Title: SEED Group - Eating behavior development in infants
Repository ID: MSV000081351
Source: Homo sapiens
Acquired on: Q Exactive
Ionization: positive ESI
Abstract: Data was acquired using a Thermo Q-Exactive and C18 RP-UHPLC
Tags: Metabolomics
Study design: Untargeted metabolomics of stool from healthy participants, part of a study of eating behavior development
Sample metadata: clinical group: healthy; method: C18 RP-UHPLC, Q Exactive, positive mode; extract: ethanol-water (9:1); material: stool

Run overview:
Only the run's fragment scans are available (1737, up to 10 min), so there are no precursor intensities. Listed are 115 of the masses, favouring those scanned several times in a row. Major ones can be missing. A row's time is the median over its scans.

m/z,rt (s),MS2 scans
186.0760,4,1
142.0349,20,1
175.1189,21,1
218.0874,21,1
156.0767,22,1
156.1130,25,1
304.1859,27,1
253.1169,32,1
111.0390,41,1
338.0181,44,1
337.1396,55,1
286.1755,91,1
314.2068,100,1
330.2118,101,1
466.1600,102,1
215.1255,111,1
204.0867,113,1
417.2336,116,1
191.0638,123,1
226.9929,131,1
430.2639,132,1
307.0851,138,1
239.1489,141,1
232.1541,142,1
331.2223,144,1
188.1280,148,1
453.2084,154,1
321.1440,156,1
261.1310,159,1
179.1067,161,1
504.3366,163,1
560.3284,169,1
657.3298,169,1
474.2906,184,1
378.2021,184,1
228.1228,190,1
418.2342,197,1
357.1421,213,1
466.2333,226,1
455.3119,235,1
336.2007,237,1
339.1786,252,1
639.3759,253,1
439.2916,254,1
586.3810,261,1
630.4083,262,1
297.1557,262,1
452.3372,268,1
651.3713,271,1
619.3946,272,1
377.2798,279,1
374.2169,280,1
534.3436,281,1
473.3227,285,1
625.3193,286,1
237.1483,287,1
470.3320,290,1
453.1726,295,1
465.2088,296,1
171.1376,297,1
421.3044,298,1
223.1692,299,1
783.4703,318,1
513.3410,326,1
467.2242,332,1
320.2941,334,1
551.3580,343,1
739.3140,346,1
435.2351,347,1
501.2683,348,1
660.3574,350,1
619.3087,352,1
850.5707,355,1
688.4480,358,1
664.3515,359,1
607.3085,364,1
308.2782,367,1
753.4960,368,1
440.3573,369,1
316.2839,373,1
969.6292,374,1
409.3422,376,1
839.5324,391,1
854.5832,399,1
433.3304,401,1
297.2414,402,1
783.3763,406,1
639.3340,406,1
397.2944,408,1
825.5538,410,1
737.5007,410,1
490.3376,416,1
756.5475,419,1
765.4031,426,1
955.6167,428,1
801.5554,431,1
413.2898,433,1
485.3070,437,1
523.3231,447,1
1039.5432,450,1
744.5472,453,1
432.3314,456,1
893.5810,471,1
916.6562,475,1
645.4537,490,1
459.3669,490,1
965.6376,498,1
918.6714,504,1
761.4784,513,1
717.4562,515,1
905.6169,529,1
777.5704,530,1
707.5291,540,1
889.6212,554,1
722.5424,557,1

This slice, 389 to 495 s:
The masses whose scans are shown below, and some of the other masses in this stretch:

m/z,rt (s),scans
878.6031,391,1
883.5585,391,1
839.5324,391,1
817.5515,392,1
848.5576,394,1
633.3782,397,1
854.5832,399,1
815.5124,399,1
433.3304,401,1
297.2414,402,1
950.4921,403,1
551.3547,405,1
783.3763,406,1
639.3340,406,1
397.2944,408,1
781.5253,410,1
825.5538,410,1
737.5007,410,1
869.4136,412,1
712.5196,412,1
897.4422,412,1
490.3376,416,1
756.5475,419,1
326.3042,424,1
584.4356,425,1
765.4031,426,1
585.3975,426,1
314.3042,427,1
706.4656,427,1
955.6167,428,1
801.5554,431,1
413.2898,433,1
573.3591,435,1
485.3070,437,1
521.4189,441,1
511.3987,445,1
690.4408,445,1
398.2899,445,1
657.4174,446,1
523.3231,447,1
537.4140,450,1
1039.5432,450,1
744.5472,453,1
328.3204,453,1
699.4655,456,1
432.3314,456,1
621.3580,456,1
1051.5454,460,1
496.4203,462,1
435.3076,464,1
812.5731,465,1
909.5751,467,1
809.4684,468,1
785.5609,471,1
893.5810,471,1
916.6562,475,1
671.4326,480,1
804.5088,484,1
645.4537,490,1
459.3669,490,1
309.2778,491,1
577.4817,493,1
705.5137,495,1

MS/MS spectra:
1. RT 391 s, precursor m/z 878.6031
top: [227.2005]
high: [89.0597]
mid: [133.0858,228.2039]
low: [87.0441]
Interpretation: [M+NH4]+ of C42H84O17; probably CCCCCCCCCCCC(=O)OCCOCCOCCOCCOCCOCCOCCOCCOCCOCCOCCOCCOCCOCCOCCO or a near isomer. Estimated probability 0.75. Likely class: Fatty Acyls.
Assigned peaks:
87.0441 C4H7O2+
89.0597 C4H9O2+
227.2005 C14H27O2+

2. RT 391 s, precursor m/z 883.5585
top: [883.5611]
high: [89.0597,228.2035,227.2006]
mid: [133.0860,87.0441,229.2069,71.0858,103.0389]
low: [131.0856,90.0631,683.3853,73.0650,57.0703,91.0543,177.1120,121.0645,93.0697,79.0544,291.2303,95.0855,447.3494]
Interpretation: Comes out with scan 1, and together they fit one molecule, C42H84O17, as [M+NH4]+ there and [M+Na]+ here. Tentatively CCCCCCCCCCCC(=O)OCCOCCOCCOCCOCCOCCOCCOCCOCCOCCOCCOCCOCCOCCOCCO or a related isomer (C42H84O17, [M+Na]+). Estimated probability 0.68.
Assigned peaks:
57.0703 C4H9+
71.0858 C5H11+
73.0650 C4H9O+
79.0544 C6H7+
87.0441 C4H7O2+
89.0597 C4H9O2+
91.0543 C7H7+
93.0697 C7H9+
95.0855 C7H11+
103.0389 C4H7O3+
121.0645 C8H9O+
131.0856 C10H11+
177.1120 C8H17O4+
227.2006 C14H27O2+
291.2303 C17H32NaO2+
683.3853 C30H60NaO15+
883.5611 precursor

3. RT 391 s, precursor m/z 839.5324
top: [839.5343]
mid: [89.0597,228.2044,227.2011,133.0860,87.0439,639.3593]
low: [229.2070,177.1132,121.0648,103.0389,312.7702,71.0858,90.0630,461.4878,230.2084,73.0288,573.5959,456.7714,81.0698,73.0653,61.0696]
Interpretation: Tentatively CCCCCCCCCCCC(=O)OCCOCCOCCOCCOCCOCCOCCOCCOCCOCCOCCOCCOCCOCCO or a related isomer (C40H80O16, [M+Na]+). Estimated probability 0.59.
Assigned peaks:
71.0858 C5H11+
73.0288 C3H5O2+
73.0653 C4H9O+
81.0698 C6H9+
87.0439 C4H7O2+
89.0597 C4H9O2+
103.0389 C4H7O3+
121.0648 C8H9O+
227.2011 C14H27O2+
839.5343 precursor

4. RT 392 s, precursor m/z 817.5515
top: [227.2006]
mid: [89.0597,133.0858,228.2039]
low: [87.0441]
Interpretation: Elutes with scan 3, and together they fit one molecule, C40H80O16, as [M+Na]+ there and [M+H]+ here. Tentatively CCCCCCCCCCCC(=O)OCCOCCOCCOCCOCCOCCOCCOCCOCCOCCOCCOCCOCCOCCO or a related isomer (C40H80O16, [M+H]+). Estimated probability 0.66.
Assigned peaks:
87.0441 C4H7O2+
89.0597 C4H9O2+
227.2006 C14H27O2+

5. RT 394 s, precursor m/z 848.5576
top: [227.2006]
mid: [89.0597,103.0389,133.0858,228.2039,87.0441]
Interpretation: Likely formula C40H78O17 ([M+NH4]+, ion C40H82NO17+). Estimated probability 0.94.
Assigned peaks:
87.0441 C4H7O2+
89.0597 C4H9O2+
103.0389 C4H7O3+
227.2006 C14H27O2+
Ranked candidates for C40H78O17 [M+NH4]+:
CCCCCCCCCCCC(=O)OCCOCCOCCOCCOCCOCCOCCOCCOCCOCCOCCOCCOCCOCC(=O)O (in silico) (19%)
not listed (81%)

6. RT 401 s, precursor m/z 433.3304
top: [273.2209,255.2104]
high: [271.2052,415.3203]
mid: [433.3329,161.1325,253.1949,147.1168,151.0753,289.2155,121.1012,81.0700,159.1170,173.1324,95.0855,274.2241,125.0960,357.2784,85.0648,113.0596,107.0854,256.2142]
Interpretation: Level 3: related to the [M+H]+ ion of Tigogenin, CC1CCC2(OC1)OC1CC3C4CCC5CC(O)CCC5(C)C4CCC3(C)C1C2C, with +O (+15.9949 Da). (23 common, 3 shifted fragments) So [M+H]+ of C27H44O4. The link is tentative.
Assigned peaks:
81.0700 C6H9+
85.0648 C5H9O+
95.0855 C7H11+
107.0854 C8H11+
121.1012 C9H13+
125.0960 C8H13O+
147.1168 C11H15+
159.1170 C12H15+
161.1325 C12H17+
173.1324 C13H17+
255.2104 C19H27+
271.2052 C19H27O+
273.2209 C19H29O+
289.2155 C19H29O2+
433.3329 precursor

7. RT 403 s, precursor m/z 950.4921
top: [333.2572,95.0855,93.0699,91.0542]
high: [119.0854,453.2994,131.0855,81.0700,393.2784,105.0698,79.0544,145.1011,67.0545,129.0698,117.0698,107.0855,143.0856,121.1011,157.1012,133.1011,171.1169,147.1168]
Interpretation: Fragments with one fitting formula: 171.1169 C13H15+, 157.1012 C12H13+, 147.1168 C11H15+, 145.1011 C11H13+, 143.0856 C11H11+, 131.0855 C10H11+, 129.0698 C10H9+, 121.1011 C9H13+, 119.0854 C9H11+, 117.0698 C9H9+, 107.0855 C8H11+, 105.0698 C8H9+, 95.0855 C7H11+, 93.0699 C7H9+, 91.0542 C7H7+, 81.0700 C6H9+, 79.0544 C6H7+, 67.0545 C5H7+. Commonly read as 91.0542 (benzyl or tropylium), though other structures fit.

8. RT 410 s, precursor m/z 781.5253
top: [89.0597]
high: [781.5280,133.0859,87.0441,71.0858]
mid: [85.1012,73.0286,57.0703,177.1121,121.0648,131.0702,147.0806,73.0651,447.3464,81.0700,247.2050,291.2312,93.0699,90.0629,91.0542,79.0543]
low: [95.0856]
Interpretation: Fragments with one fitting formula: 131.0702 C6H11O3+, 121.0648 C8H9O+, 93.0699 C7H9+, 91.0542 C7H7+, 89.0597 C4H9O2+, 87.0441 C4H7O2+, 85.1012 C6H13+, 81.0700 C6H9+, 79.0543 C6H7+, 73.0651 C4H9O+, 73.0286 C3H5O2+, 71.0858 C5H11+, 57.0703 C4H9+. Commonly read as 89.0597 (polyethylene glycol unit), though other structures fit.

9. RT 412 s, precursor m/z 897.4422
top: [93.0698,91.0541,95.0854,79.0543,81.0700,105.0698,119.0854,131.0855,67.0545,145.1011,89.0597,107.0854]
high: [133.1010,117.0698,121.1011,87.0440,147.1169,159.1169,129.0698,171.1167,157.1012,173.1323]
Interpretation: Fragments with one fitting formula: 173.1323 C13H17+, 171.1167 C13H15+, 159.1169 C12H15+, 157.1012 C12H13+, 147.1169 C11H15+, 145.1011 C11H13+, 131.0855 C10H11+, 129.0698 C10H9+, 121.1011 C9H13+, 119.0854 C9H11+, 117.0698 C9H9+, 107.0854 C8H11+, 105.0698 C8H9+, 95.0854 C7H11+, 93.0698 C7H9+, 91.0541 C7H7+, 89.0597 C4H9O2+, 87.0440 C4H7O2+, 81.0700 C6H9+, 79.0543 C6H7+, 67.0545 C5H7+. Commonly read as 91.0541 (benzyl or tropylium), 89.0597 (polyethylene glycol unit), though other structures fit.

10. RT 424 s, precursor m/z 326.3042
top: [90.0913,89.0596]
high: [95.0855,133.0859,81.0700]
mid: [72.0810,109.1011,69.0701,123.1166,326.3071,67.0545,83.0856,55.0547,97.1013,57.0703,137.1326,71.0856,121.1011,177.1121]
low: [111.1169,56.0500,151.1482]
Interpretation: Tentative composition C20H40NO2+. Estimated probability 0.85.
Assigned peaks:
55.0547 C4H7+
56.0500 C3H6N+
57.0703 C4H9+
67.0545 C5H7+
69.0701 C5H9+
71.0856 C5H11+
72.0810 C4H10N+
81.0700 C6H9+
83.0856 C6H11+
90.0913 C4H12NO+
95.0855 C7H11+
97.1013 C7H13+
109.1011 C8H13+
111.1169 C8H15+
121.1011 C9H13+
123.1166 C9H15+
137.1326 C10H17+
151.1482 C11H19+
326.3071 precursor

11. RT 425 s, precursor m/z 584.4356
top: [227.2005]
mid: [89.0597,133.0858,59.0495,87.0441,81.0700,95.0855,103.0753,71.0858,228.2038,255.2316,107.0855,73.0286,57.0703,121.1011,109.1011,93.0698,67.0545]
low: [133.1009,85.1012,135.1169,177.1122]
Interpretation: Likely formula C29H58O10 ([M+NH4]+, ion C29H62NO10+). Estimated probability 0.90.
Assigned peaks:
57.0703 C4H9+
59.0495 C3H7O+
67.0545 C5H7+
71.0858 C5H11+
73.0286 C3H5O2+
81.0700 C6H9+
85.1012 C6H13+
87.0441 C4H7O2+
89.0597 C4H9O2+
93.0698 C7H9+
95.0855 C7H11+
103.0753 C5H11O2+
107.0855 C8H11+
109.1011 C8H13+
121.1011 C9H13+
135.1169 C10H15+
177.1122 C8H17O4+
227.2005 C14H27O2+
255.2316 C16H31O2+
Ranked candidates for C29H58O10 [M+NH4]+:
CCCCCCCCCCCC(=O)OCCOCCOCCOCCOCCOCCOCCOCCOC (41%)
not listed (59%)

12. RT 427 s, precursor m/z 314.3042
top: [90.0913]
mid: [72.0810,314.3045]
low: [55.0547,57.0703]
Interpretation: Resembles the [M+H]+ spectrum of Pentadecanoyl Ethanolamide (CCCCCCCCCCCCCCC(=O)NCCO, m/z 286.2741); the precursor differs by +C2H4. (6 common, 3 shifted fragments) Formula C19H39NO2, [M+H]+. Probably C2H4 more (chain two carbons longer, or two methyls); the site is not known. The scaffold is a hypothesis.
Assigned peaks:
57.0703 C4H9+
90.0913 C4H12NO+
314.3045 precursor

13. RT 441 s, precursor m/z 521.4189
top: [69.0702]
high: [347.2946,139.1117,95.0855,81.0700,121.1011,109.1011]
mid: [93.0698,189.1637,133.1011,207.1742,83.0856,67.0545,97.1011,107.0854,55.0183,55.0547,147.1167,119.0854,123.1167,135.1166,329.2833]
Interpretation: Composition C32H57O5+; not identified further. Estimated probability 0.93.
Assigned peaks:
55.0183 C3H3O+
55.0547 C4H7+
67.0545 C5H7+
69.0702 C5H9+
81.0700 C6H9+
83.0856 C6H11+
93.0698 C7H9+
95.0855 C7H11+
97.1011 C7H13+
107.0854 C8H11+
109.1011 C8H13+
119.0854 C9H11+
121.1011 C9H13+
123.1167 C9H15+
135.1166 C10H15+
139.1117 C9H15O+
147.1167 C11H15+
189.1637 C14H21+
207.1742 C14H23O+
329.2833 C23H37O+
347.2946 C23H39O2+

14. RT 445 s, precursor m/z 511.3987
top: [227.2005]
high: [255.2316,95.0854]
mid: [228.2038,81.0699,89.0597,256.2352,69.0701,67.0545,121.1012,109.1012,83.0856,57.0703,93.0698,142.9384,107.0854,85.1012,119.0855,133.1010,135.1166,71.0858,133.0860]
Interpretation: Tentative composition C30H55O6+. Estimated probability 0.63.
Assigned peaks:
57.0703 C4H9+
67.0545 C5H7+
69.0701 C5H9+
71.0858 C5H11+
81.0699 C6H9+
83.0856 C6H11+
85.1012 C6H13+
93.0698 C7H9+
95.0854 C7H11+
107.0854 C8H11+
109.1012 C8H13+
119.0855 C9H11+
121.1012 C9H13+
135.1166 C10H15+
227.2005 C14H27O2+
255.2316 C16H31O2+

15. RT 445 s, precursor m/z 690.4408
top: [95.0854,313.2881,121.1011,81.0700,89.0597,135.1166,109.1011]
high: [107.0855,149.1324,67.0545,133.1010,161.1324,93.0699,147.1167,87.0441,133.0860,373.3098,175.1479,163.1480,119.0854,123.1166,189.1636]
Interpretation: Best formula C35H60O12 as [M+NH4]+; not identified further.
Assigned peaks:
67.0545 C5H7+
81.0700 C6H9+
87.0441 C4H7O2+
89.0597 C4H9O2+
93.0699 C7H9+
95.0854 C7H11+
107.0855 C8H11+
109.1011 C8H13+
119.0854 C9H11+
121.1011 C9H13+
123.1166 C9H15+
135.1166 C10H15+
147.1167 C11H15+
149.1324 C11H17+
161.1324 C12H17+
163.1480 C12H19+
175.1479 C13H19+
189.1636 C14H21+
313.2881 C23H37+
373.3098 C25H41O2+

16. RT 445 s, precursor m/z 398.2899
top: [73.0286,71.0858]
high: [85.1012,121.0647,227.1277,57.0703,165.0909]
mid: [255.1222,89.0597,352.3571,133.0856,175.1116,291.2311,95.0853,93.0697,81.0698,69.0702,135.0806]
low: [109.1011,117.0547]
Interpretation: Likely formula C22H36O5 ([M+NH4]+, ion C22H40NO5+). Estimated probability 0.95.
Assigned peaks:
57.0703 C4H9+
69.0702 C5H9+
71.0858 C5H11+
73.0286 C3H5O2+
81.0698 C6H9+
85.1012 C6H13+
93.0697 C7H9+
95.0853 C7H11+
109.1011 C8H13+
117.0547 C5H9O3+
121.0647 C8H9O+
135.0806 C9H11O+
165.0909 C10H13O2+
175.1116 C12H15O+
227.1277 C12H19O4+
255.1222 C13H19O5+
291.2311 C19H31O2+

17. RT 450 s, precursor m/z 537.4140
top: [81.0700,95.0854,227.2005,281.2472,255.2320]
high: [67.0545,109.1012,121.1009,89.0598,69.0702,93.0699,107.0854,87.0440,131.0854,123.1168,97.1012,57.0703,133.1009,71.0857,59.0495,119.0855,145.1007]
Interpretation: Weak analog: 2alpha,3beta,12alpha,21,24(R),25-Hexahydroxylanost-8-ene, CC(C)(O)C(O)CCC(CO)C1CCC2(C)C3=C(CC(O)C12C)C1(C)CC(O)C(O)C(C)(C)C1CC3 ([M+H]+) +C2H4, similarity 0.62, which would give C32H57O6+. Fragments with one fitting formula: 145.1007 C11H13+, 131.0854 C10H11+, 123.1168 C9H15+, 121.1009 C9H13+, 119.0855 C9H11+, 109.1012 C8H13+, 107.0854 C8H11+, 97.1012 C7H13+, 95.0854 C7H11+, 93.0699 C7H9+, 89.0598 C4H9O2+, 87.0440 C4H7O2+, 81.0700 C6H9+, 71.0857 C5H11+, 69.0702 C5H9+, 67.0545 C5H7+, 59.0495 C3H7O+, 57.0703 C4H9+. Commonly read as 89.0598 (polyethylene glycol unit), though other structures fit.

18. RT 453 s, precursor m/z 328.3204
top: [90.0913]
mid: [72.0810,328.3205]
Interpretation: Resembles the [M+H]+ spectrum of Palmitoylethanolamide (CCCCCCCCCCCCCCCC(=O)NCCO, m/z 300.2897); the precursor differs by +C2H4. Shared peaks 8, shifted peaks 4. So [M+H]+ of C20H41NO2. Reads as C2H4 more (chain two carbons longer, or two methyls).
Assigned peaks:
72.0810 C4H10N+
90.0913 C4H12NO+
328.3205 precursor

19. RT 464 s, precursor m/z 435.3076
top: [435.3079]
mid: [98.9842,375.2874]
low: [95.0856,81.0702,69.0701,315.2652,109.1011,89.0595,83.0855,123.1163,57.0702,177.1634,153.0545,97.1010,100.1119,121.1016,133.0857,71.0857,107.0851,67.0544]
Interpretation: Likely formula C24H44O5 ([M+Na]+, ion C24H44NaO5+). Estimated probability 0.96.
Assigned peaks:
57.0702 C4H9+
67.0544 C5H7+
69.0701 C5H9+
71.0857 C5H11+
81.0702 C6H9+
83.0855 C6H11+
95.0856 C7H11+
97.1010 C7H13+
107.0851 C8H11+
109.1011 C8H13+
121.1016 C9H13+
123.1163 C9H15+
153.0545 C8H9O3+
177.1634 C13H21+
315.2652 C20H36NaO+
375.2874 C22H40NaO3+ loss of C2H4O2
435.3079 precursor

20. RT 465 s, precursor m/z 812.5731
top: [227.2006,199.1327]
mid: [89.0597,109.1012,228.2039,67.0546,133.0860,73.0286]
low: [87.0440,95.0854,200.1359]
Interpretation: Likely formula C41H78O14 ([M+NH4]+, ion C41H82NO14+). Estimated probability 0.93.
Assigned peaks:
67.0546 C5H7+
73.0286 C3H5O2+
87.0440 C4H7O2+
89.0597 C4H9O2+
95.0854 C7H11+
109.1012 C8H13+
199.1327 C11H19O3+
227.2006 C14H27O2+

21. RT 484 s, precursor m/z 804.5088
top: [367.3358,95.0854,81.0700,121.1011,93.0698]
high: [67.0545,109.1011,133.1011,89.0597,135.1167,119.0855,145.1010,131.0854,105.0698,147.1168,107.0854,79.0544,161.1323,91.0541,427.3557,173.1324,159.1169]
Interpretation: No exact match. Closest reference: 3-Ara-28-Glc-Bayogenin, CC1(C)CCC2(C(=O)OC3OC(CO)C(O)C(O)C3O)CCC3(C)C(=CCC4C5(C)CC(O)C(OC6OCC(O)C(O)C6O)C(C)(CO)C5CCC43C)C2C1 ([M+NH4]+ 800.4791), shifted by +4.0313 (+H4). (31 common, 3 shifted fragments) That gives C41H70O14 ([M+NH4]+). The link is tentative.
Assigned peaks:
67.0545 C5H7+
79.0544 C6H7+
81.0700 C6H9+
89.0597 C4H9O2+
91.0541 C7H7+
93.0698 C7H9+
95.0854 C7H11+
105.0698 C8H9+
107.0854 C8H11+
109.1011 C8H13+
119.0855 C9H11+
121.1011 C9H13+
131.0854 C10H11+
135.1167 C10H15+
145.1010 C11H13+
147.1168 C11H15+
159.1169 C12H15+
161.1323 C12H17+
173.1324 C13H17+

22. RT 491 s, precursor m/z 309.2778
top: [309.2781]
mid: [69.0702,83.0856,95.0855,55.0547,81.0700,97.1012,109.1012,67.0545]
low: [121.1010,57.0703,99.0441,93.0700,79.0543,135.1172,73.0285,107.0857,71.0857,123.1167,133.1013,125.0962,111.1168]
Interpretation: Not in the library, but it fragments like FA 22:1 offset by -30.0470 = -C2H6. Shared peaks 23, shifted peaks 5. Formula C20H36O2, [M+H]+.
Assigned peaks:
55.0547 C4H7+
57.0703 C4H9+
67.0545 C5H7+
69.0702 C5H9+
71.0857 C5H11+
79.0543 C6H7+
81.0700 C6H9+
83.0856 C6H11+
93.0700 C7H9+
95.0855 C7H11+
97.1012 C7H13+
107.0857 C8H11+
109.1012 C8H13+
111.1168 C8H15+
121.1010 C9H13+
123.1167 C9H15+
125.0962 C8H13O+
135.1172 C10H15+
309.2781 precursor

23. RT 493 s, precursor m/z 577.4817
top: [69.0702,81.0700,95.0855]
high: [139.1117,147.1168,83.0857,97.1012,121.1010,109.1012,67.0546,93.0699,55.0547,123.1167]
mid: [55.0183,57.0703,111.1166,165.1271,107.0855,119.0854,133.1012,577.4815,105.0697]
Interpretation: Tentative composition C36H65O5+. This spectrum alone may not be enough to confirm it. Estimated probability 0.66.
Assigned peaks:
55.0183 C3H3O+
55.0547 C4H7+
57.0703 C4H9+
67.0546 C5H7+
69.0702 C5H9+
81.0700 C6H9+
83.0857 C6H11+
93.0699 C7H9+
95.0855 C7H11+
97.1012 C7H13+
105.0697 C8H9+
107.0855 C8H11+
109.1012 C8H13+
111.1166 C8H15+
119.0854 C9H11+
121.1010 C9H13+
123.1167 C9H15+
139.1117 C9H15O+
147.1168 C11H15+
165.1271 C11H17O+
577.4815 precursor

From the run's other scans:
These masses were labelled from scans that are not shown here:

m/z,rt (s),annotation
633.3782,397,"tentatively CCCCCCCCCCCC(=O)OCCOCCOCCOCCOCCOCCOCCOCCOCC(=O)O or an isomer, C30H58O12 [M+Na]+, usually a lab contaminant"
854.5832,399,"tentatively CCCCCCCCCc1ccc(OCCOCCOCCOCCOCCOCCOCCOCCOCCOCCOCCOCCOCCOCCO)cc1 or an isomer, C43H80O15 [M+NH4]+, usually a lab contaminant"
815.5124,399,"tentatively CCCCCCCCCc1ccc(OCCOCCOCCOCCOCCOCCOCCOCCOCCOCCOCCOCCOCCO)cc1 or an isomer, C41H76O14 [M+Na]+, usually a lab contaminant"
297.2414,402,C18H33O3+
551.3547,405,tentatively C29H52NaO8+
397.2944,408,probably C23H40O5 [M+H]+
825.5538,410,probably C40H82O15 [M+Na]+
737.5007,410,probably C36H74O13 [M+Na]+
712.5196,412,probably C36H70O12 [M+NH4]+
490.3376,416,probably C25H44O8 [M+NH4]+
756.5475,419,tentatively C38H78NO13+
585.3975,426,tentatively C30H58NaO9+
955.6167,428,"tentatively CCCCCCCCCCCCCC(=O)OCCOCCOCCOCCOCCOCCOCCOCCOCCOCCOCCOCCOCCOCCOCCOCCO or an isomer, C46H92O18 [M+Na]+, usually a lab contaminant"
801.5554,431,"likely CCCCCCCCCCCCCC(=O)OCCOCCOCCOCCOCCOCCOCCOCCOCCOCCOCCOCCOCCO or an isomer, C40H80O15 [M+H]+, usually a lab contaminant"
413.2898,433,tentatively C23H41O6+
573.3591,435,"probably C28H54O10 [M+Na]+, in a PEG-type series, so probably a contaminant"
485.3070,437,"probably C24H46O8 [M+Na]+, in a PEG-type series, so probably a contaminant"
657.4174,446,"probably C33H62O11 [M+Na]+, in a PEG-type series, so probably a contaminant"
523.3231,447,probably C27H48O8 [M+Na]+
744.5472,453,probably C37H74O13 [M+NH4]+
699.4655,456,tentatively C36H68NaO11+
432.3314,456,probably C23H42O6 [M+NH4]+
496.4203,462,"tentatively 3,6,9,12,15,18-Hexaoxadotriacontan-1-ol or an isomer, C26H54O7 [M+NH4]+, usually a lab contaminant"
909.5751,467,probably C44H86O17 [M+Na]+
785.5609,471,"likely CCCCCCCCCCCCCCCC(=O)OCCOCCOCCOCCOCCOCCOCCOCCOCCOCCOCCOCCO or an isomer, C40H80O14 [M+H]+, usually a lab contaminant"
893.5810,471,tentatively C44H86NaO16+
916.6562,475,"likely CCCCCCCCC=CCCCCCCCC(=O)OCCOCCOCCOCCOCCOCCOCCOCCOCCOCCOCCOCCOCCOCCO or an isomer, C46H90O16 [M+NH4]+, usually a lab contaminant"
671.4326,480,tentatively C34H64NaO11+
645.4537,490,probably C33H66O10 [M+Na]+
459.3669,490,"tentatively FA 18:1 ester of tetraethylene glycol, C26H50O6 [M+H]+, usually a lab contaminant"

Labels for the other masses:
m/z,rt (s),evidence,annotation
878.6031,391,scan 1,"likely CCCCCCCCCCCC(=O)OCCOCCOCCOCCOCCOCCOCCOCCOCCOCCOCCOCCOCCOCCOCCO or an isomer, C42H84O17 [M+NH4]+, usually a lab contaminant"
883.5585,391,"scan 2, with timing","probably [M+Na]+ of the molecule that gives 878.6031 (C42H84O17), usually a lab contaminant"
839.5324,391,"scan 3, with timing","probably [M+Na]+ of the molecule that gives 817.5515 (C40H80O16), usually a lab contaminant"
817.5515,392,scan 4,"tentatively CCCCCCCCCCCC(=O)OCCOCCOCCOCCOCCOCCOCCOCCOCCOCCOCCOCCOCCOCCO or an isomer, C40H80O16 [M+H]+, usually a lab contaminant"
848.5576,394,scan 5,probably C40H78O17 [M+NH4]+
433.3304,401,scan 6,probably C27H44O4 [M+H]+
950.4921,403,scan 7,unknown
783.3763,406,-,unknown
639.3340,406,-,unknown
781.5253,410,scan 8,unknown
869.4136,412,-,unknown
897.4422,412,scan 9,unknown
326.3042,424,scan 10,tentatively C20H40NO2+
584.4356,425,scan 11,probably C29H58O10 [M+NH4]+
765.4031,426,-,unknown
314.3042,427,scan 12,probably C19H39NO2 [M+H]+
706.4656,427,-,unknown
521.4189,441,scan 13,C32H57O5+
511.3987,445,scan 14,tentatively C30H55O6+
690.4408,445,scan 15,probably C35H60O12 [M+NH4]+
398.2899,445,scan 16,probably C22H36O5 [M+NH4]+
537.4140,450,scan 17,unknown
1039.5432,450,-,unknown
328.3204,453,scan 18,probably C20H41NO2 [M+H]+
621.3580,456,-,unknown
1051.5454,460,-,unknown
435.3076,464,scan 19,probably C24H44O5 [M+Na]+
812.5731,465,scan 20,probably C41H78O14 [M+NH4]+
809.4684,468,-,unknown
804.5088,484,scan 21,probably C41H70O14 [M+NH4]+
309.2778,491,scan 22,probably C20H36O2 [M+H]+
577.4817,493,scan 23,tentatively C36H65O5+
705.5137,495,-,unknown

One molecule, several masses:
- At 391 s, 2 masses probably come from one molecule, likely CCCCCCCCCCCC(=O)OCCOCCOCCOCCOCCOCCOCCOCCOCCOCCOCCOCCOCCOCCOCCO or an isomer (C42H84O17), usually a lab contaminant: 878.6031 [M+NH4]+ and 883.5585 [M+Na]+.
- At 392 s, 2 masses probably come from one molecule, tentatively CCCCCCCCCCCC(=O)OCCOCCOCCOCCOCCOCCOCCOCCOCCOCCOCCOCCOCCOCCO or an isomer (C40H80O16), usually a lab contaminant: 817.5515 [M+H]+ and 839.5324 [M+Na]+.